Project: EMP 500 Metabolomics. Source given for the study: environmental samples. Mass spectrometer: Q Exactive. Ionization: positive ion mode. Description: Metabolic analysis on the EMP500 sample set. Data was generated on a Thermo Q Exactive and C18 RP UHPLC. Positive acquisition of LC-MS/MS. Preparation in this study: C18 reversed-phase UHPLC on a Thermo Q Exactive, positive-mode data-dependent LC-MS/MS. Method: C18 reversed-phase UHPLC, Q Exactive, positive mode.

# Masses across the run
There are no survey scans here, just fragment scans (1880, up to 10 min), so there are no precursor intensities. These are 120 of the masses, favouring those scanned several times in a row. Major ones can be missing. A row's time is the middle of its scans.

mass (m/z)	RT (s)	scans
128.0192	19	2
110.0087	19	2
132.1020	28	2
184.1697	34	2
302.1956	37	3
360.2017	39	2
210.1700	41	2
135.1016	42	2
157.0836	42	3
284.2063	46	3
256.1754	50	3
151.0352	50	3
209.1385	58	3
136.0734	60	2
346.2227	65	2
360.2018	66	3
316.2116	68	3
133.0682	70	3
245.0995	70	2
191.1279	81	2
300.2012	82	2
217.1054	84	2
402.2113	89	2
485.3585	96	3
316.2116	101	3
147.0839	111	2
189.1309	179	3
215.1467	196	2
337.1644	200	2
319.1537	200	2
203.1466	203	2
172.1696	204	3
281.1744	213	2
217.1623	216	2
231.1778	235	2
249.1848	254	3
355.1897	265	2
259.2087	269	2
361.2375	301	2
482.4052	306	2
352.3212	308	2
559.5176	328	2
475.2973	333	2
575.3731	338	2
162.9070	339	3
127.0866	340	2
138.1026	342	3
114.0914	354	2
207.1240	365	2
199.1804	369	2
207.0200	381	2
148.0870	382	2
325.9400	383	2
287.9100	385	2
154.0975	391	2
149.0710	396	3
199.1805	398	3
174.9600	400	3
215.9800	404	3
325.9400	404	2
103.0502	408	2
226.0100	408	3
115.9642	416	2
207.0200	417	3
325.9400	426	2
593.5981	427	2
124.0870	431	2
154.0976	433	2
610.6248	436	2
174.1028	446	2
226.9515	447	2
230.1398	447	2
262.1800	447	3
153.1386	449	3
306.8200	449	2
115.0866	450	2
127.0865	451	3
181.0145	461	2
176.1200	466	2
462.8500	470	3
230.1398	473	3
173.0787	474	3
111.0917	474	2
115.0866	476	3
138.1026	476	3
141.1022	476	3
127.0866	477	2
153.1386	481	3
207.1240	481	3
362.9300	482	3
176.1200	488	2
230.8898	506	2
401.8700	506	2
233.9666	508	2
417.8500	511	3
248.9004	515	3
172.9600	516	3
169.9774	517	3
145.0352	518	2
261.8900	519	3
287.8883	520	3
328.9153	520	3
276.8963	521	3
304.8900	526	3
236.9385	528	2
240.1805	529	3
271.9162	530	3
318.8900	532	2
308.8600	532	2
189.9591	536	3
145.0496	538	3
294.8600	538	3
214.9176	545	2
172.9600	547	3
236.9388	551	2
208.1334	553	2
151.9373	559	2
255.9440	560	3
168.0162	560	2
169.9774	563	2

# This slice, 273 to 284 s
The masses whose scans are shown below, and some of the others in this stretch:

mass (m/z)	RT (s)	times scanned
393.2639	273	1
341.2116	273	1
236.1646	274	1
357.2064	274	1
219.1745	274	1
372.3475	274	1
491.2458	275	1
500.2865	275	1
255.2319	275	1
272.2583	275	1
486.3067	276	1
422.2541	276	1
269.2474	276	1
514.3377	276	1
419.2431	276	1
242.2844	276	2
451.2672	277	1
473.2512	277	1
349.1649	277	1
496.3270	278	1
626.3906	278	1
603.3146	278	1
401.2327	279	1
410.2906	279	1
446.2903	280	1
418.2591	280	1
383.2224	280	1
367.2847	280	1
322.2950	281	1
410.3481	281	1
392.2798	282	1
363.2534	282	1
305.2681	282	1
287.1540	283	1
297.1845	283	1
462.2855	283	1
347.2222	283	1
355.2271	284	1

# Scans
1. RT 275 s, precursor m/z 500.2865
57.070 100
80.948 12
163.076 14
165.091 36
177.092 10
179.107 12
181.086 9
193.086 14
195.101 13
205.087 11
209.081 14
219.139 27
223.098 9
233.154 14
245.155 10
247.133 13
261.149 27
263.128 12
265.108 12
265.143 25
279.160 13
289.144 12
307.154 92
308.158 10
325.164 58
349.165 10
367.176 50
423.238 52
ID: Ion formula probably C25H42NO9+. Estimated probability 0.53.
Assigned peaks: 423.238 = C23H35O7+ loss of C2H7NO2 | 367.176 = C19H27O7+ | 325.164 = C17H25O6+ | 307.154 = C17H23O5+ | 279.160 = C16H23O4+ | 265.143 = C15H21O4+ | 265.108 = C14H17O5+ | 263.128 = C15H19O4+ | 261.149 = C16H21O3+ | 247.133 = C15H19O3+ | 245.155 = C16H21O2+ | 233.154 = C15H21O2+ | 223.098 = C12H15O4+ | 219.139 = C14H19O2+ | 209.081 = C11H13O4+ | 205.087 = C12H13O3+ | 195.101 = C11H15O3+ | 193.086 = C11H13O3+ | 181.086 = C10H13O3+ | 179.107 = C11H15O2+ | 177.092 = C11H13O2+ | 165.091 = C10H13O2+ | 163.076 = C10H11O2+ | 57.070 = C4H9+

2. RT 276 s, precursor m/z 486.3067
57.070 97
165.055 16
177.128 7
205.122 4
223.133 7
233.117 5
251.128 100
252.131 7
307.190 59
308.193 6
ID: Likely formula C25H40O8 ([M+NH4]+, ion C25H44NO8+). Estimated probability 0.91.
Assigned peaks: 307.190 = C18H27O4+ | 251.128 = C14H19O4+ | 233.117 = C14H17O3+ | 223.133 = C13H19O3+ | 205.122 = C13H17O2+ | 177.128 = C12H17O+ | 165.055 = C9H9O3+ | 57.070 = C4H9+

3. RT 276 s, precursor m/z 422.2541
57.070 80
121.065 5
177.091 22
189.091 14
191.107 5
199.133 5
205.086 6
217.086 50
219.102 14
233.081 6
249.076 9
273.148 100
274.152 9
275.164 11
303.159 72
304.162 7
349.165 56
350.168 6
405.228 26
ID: Likely formula C23H32O6 ([M+NH4]+, ion C23H36NO6+). Estimated probability 0.85.
Assigned peaks: 405.228 = C23H33O6+ loss of NH3 | 349.165 = C19H25O6+ loss of C4H11N | 303.159 = C18H23O4+ | 275.164 = C17H23O3+ | 273.148 = C17H21O3+ | 249.076 = C13H13O5+ | 233.081 = C13H13O4+ | 219.102 = C13H15O3+ | 217.086 = C13H13O3+ | 205.086 = C12H13O3+ | 199.133 = C11H19O3+ | 191.107 = C12H15O2+ | 189.091 = C12H13O2+ | 177.091 = C11H13O2+ | 121.065 = C8H9O+ | 57.070 = C4H9+

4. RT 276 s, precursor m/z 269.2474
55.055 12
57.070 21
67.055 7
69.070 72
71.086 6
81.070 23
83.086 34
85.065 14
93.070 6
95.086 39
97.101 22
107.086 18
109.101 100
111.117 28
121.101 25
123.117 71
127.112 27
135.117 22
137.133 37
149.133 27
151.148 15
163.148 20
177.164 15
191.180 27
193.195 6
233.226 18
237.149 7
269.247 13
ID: Likely formula C17H32O2 ([M+H]+, ion C17H33O2+). Estimated probability 0.86.
Assigned peaks: 269.247 = C17H33O2+ (precursor) | 233.226 = C17H29+ loss of 2 H2O | 193.195 = C14H25+ loss of C3H8O2 | 191.180 = C14H23+ | 151.148 = C11H19+ | 137.133 = C10H17+ | 135.117 = C10H15+ | 127.112 = C8H15O+ | 123.117 = C9H15+ | 121.101 = C9H13+ | 111.117 = C8H15+ | 109.101 = C8H13+ | 107.086 = C8H11+ | 97.101 = C7H13+ | 95.086 = C7H11+ | 93.070 = C7H9+ | 85.065 = C5H9O+ | 83.086 = C6H11+ | 81.070 = C6H9+ | 71.086 = C5H11+ | 69.070 = C5H9+ | 67.055 = C5H7+ | 57.070 = C4H9+ | 55.055 = C4H7+
Possible structures for C17H32O2 [M+H]+ (probability): CC(O)CC1C(C)(O)CCC2C(C)(C)CCCC21C (0.16) | not listed (0.84)

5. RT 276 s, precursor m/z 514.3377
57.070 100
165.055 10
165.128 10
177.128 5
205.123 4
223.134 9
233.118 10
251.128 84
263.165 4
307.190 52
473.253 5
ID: Likely formula C27H44O8 ([M+NH4]+, ion C27H48NO8+). Estimated probability 0.91.
Assigned peaks: 307.190 = C18H27O4+ | 263.165 = C16H23O3+ | 251.128 = C14H19O4+ | 233.118 = C14H17O3+ | 223.134 = C13H19O3+ | 205.123 = C13H17O2+ | 177.128 = C12H17O+ | 165.128 = C11H17O+ | 165.055 = C9H9O3+ | 57.070 = C4H9+

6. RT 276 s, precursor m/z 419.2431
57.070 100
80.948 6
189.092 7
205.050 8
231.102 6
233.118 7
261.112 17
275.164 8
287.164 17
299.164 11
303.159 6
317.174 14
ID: Ion formula C24H35O6+; adduct and structure open. Estimated probability 0.96.
Assigned peaks: 317.174 = C19H25O4+ | 303.159 = C18H23O4+ | 299.164 = C19H23O3+ | 287.164 = C18H23O3+ | 275.164 = C17H23O3+ | 261.112 = C15H17O4+ | 233.118 = C14H17O3+ | 231.102 = C14H15O3+ | 205.050 = C11H9O4+ | 189.092 = C12H13O2+ | 57.070 = C4H9+

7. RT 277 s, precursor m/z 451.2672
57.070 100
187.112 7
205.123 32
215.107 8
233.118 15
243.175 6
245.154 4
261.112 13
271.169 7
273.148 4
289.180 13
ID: Ion formula probably C25H39O7+. Estimated probability 0.57.
Assigned peaks: 289.180 = C18H25O3+ | 273.148 = C17H21O3+ | 271.169 = C18H23O2+ | 261.112 = C15H17O4+ | 245.154 = C16H21O2+ | 243.175 = C17H23O+ | 233.118 = C14H17O3+ | 215.107 = C14H15O2+ | 205.123 = C13H17O2+ | 187.112 = C13H15O+ | 57.070 = C4H9+

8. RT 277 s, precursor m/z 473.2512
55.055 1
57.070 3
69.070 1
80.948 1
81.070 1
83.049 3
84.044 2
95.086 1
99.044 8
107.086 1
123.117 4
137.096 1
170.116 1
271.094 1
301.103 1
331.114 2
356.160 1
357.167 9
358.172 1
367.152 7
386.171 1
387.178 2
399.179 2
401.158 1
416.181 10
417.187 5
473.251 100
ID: Ion formula probably C25H38NaO7+. Estimated probability 0.56.
Assigned peaks: 473.251 = C25H38NaO7+ (precursor) | 417.187 = C21H30NaO7+ loss of C4H8 | 416.181 = C21H29NaO7+• | 401.158 = C20H26NaO7+ loss of C5H12 | 399.179 = C21H28NaO6+ loss of C4H10O | 387.178 = C20H28NaO6+ loss of C5H10O | 357.167 = C19H26NaO5+ | 331.114 = C16H20NaO6+ | 271.094 = C14H16NaO4+ | 137.096 = C9H13O+ | 123.117 = C9H15+ | 107.086 = C8H11+ | 99.044 = C5H7O2+ | 95.086 = C7H11+ | 83.049 = C5H7O+ | 81.070 = C6H9+ | 69.070 = C5H9+ | 57.070 = C4H9+ | 55.055 = C4H7+

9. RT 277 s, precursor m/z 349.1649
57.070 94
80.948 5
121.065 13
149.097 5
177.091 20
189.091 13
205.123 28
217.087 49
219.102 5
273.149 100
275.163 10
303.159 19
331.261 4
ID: Ion formula C19H25O6+; adduct and structure open. Estimated probability 0.99.
Assigned peaks: 303.159 = C18H23O4+ loss of CH2O2 | 273.149 = C17H21O3+ loss of C2H4O3 | 219.102 = C13H15O3+ | 217.087 = C13H13O3+ | 205.123 = C13H17O2+ | 189.091 = C12H13O2+ | 177.091 = C11H13O2+ | 149.097 = C10H13O+ | 121.065 = C8H9O+ | 57.070 = C4H9+

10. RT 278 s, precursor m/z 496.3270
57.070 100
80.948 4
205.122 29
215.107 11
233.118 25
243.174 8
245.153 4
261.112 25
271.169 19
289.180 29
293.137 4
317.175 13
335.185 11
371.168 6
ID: Likely formula C27H42O7 ([M+NH4]+, ion C27H46NO7+). Estimated probability 0.94.
Assigned peaks: 335.185 = C19H27O5+ | 289.180 = C18H25O3+ | 271.169 = C18H23O2+ | 261.112 = C15H17O4+ | 245.153 = C16H21O2+ | 243.174 = C17H23O+ | 233.118 = C14H17O3+ | 215.107 = C14H15O2+ | 205.122 = C13H17O2+ | 57.070 = C4H9+

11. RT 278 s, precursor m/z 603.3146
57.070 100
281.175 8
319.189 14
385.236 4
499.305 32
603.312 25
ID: Likely formula C31H48O10 ([M+Na]+, ion C31H48NaO10+). Estimated probability 0.78.
Assigned peaks: 603.312 = C31H48NaO10+ (precursor) | 385.236 = C22H34NaO4+ | 319.189 = C17H28NaO4+ | 281.175 = C16H25O4+ | 57.070 = C4H9+

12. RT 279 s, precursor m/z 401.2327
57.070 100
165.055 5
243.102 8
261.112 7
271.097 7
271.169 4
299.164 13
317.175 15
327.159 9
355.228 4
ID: Ion formula C24H33O5+; adduct and structure open. Estimated probability 1.00.
Assigned peaks: 355.228 = C23H31O3+ loss of CH2O2 | 327.159 = C20H23O4+ loss of C4H10O | 317.175 = C19H25O4+ loss of C5H8O | 299.164 = C19H23O3+ | 271.169 = C18H23O2+ | 271.097 = C16H15O4+ | 261.112 = C15H17O4+ | 243.102 = C15H15O3+ | 165.055 = C9H9O3+ | 57.070 = C4H9+

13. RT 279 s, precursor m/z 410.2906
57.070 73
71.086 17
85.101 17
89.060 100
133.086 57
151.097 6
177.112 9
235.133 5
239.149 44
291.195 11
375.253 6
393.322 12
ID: Likely formula C23H36O5 ([M+NH4]+, ion C23H40NO5+). Estimated probability 0.93.
Assigned peaks: 375.253 = C23H35O4+ loss of H2O + NH3 | 291.195 = C18H27O3+ | 235.133 = C14H19O3+ | 151.097 = C6H15O4+ | 85.101 = C6H13+ | 71.086 = C5H11+ | 57.070 = C4H9+

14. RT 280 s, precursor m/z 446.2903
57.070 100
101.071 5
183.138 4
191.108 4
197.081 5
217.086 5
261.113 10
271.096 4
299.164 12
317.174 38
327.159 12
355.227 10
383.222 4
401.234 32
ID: Ion formula probably C26H40NO5+. Estimated probability 0.77.
Assigned peaks: 401.234 = C24H33O5+ loss of C2H7N | 383.222 = C24H31O4+ | 355.227 = C23H31O3+ loss of C3H9NO2 | 317.174 = C19H25O4+ | 299.164 = C19H23O3+ | 261.113 = C15H17O4+ | 217.086 = C13H13O3+ | 197.081 = C10H13O4+ | 183.138 = C11H19O2+ | 57.070 = C4H9+

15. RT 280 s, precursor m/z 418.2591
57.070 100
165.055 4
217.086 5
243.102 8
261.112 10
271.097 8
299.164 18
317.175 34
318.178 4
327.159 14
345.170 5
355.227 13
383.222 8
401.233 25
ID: Ion formula probably C24H36NO5+. Estimated probability 0.81.
Assigned peaks: 401.233 = C24H33O5+ loss of NH3 | 383.222 = C24H31O4+ loss of H2O + NH3 | 355.227 = C23H31O3+ loss of CH5NO2 | 345.170 = C20H25O5+ loss of C4H11N | 317.175 = C19H25O4+ | 299.164 = C19H23O3+ | 261.112 = C15H17O4+ | 243.102 = C15H15O3+ | 217.086 = C13H13O3+ | 165.055 = C9H9O3+ | 57.070 = C4H9+

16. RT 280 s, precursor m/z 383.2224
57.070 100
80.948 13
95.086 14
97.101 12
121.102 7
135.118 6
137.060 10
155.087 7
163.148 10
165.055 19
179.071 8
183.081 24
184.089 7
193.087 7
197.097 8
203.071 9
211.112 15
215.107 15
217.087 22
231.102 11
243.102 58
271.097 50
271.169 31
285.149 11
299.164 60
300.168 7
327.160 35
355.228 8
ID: Ion formula probably C24H31O4+. Estimated probability 0.81.
Assigned peaks: 355.228 = C23H31O3+ loss of CO | 327.160 = C20H23O4+ loss of C4H8 | 299.164 = C19H23O3+ loss of C5H8O | 285.149 = C18H21O3+ loss of C6H10O | 271.169 = C18H23O2+ | 271.097 = C16H15O4+ | 243.102 = C15H15O3+ | 231.102 = C14H15O3+ | 217.087 = C13H13O3+ | 215.107 = C14H15O2+ | 211.112 = C15H15O+ | 203.071 = C12H11O3+ | 197.097 = C14H13O+ | 183.081 = C13H11O+ | 179.071 = C10H11O3+ | 165.055 = C9H9O3+ | 163.148 = C12H19+ | 155.087 = C12H11+ | 137.060 = C8H9O2+ | 135.118 = C10H15+ | 121.102 = C9H13+ | 97.101 = C7H13+ | 95.086 = C7H11+ | 57.070 = C4H9+

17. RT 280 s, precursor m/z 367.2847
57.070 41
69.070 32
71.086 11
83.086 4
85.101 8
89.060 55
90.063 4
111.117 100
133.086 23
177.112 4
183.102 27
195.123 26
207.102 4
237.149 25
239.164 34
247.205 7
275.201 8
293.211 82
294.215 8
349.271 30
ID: Likely formula C22H38O4 ([M+H]+, ion C22H39O4+). Estimated probability 0.95.
Assigned peaks: 293.211 = C18H29O3+ loss of C4H10O | 247.205 = C17H27O+ | 239.164 = C14H23O3+ | 237.149 = C14H21O3+ | 183.102 = C10H15O3+ | 111.117 = C8H15+ | 85.101 = C6H13+ | 83.086 = C6H11+ | 71.086 = C5H11+ | 69.070 = C5H9+ | 57.070 = C4H9+

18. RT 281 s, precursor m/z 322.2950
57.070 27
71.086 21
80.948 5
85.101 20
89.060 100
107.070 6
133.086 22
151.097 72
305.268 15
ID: [M+NH4]+ of C17H36O4; probably 2-[2-(2-undecoxyethoxy)ethoxy]ethanol, CCCCCCCCCCCOCCOCCOCCO or a near isomer. Estimated probability 0.72. Class: Organooxygen compounds.
Assigned peaks: 305.268 = C17H37O4+ loss of NH3 | 151.097 = C6H15O4+ | 107.070 = C4H11O3+ | 85.101 = C6H13+ | 71.086 = C5H11+ | 57.070 = C4H9+

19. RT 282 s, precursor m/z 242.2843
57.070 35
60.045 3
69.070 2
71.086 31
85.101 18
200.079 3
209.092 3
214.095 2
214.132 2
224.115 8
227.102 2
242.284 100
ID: Ion formula C16H36N+; adduct and structure open. Estimated probability 1.00.
Assigned peaks: 242.284 = C16H36N+ (precursor) | 85.101 = C6H13+ | 71.086 = C5H11+ | 69.070 = C5H9+ | 57.070 = C4H9+

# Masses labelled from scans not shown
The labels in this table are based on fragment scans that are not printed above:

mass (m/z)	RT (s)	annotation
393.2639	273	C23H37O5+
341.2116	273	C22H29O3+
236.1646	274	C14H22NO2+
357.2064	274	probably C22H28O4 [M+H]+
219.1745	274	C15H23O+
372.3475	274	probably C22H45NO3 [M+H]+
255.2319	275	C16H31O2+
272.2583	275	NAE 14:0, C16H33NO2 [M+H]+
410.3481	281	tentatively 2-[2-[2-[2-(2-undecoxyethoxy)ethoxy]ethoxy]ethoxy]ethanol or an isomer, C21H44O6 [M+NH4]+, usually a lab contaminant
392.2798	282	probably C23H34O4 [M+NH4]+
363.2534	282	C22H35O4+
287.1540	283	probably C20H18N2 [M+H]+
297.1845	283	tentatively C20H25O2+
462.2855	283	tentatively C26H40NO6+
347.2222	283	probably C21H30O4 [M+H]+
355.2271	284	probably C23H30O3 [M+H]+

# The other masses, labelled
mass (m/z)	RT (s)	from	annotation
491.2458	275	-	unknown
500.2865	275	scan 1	tentatively C25H42NO9+
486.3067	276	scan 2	probably C25H40O8 [M+NH4]+
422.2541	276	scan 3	probably C23H32O6 [M+NH4]+
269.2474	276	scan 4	probably C17H32O2 [M+H]+
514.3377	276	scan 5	probably C27H44O8 [M+NH4]+
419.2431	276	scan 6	C24H35O6+
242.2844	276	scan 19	C16H36N+
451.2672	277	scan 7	tentatively C25H39O7+
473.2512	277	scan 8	tentatively C25H38NaO7+
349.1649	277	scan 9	C19H25O6+
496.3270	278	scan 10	probably C27H42O7 [M+NH4]+
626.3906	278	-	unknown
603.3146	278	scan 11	probably C31H48O10 [M+Na]+
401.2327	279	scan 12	C24H33O5+
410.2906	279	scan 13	probably C23H36O5 [M+NH4]+
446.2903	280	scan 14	tentatively C26H40NO5+
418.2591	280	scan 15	tentatively C24H36NO5+
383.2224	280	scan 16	tentatively C24H31O4+
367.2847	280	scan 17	probably C22H38O4 [M+H]+
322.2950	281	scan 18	likely 2-[2-(2-undecoxyethoxy)ethoxy]ethanol or an isomer, C17H36O4 [M+NH4]+, usually a lab contaminant
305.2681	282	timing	probably [M+H]+ of the molecule that gives 322.2950 (likely 2-[2-(2-undecoxyethoxy)ethoxy]ethanol or an isomer), usually a lab contaminant

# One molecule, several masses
- At 281 s, 2 masses probably come from one molecule, likely 2-[2-(2-undecoxyethoxy)ethoxy]ethanol or an isomer (C17H36O4), usually a lab contaminant: 322.2950 [M+NH4]+ and 305.2681 [M+H]+.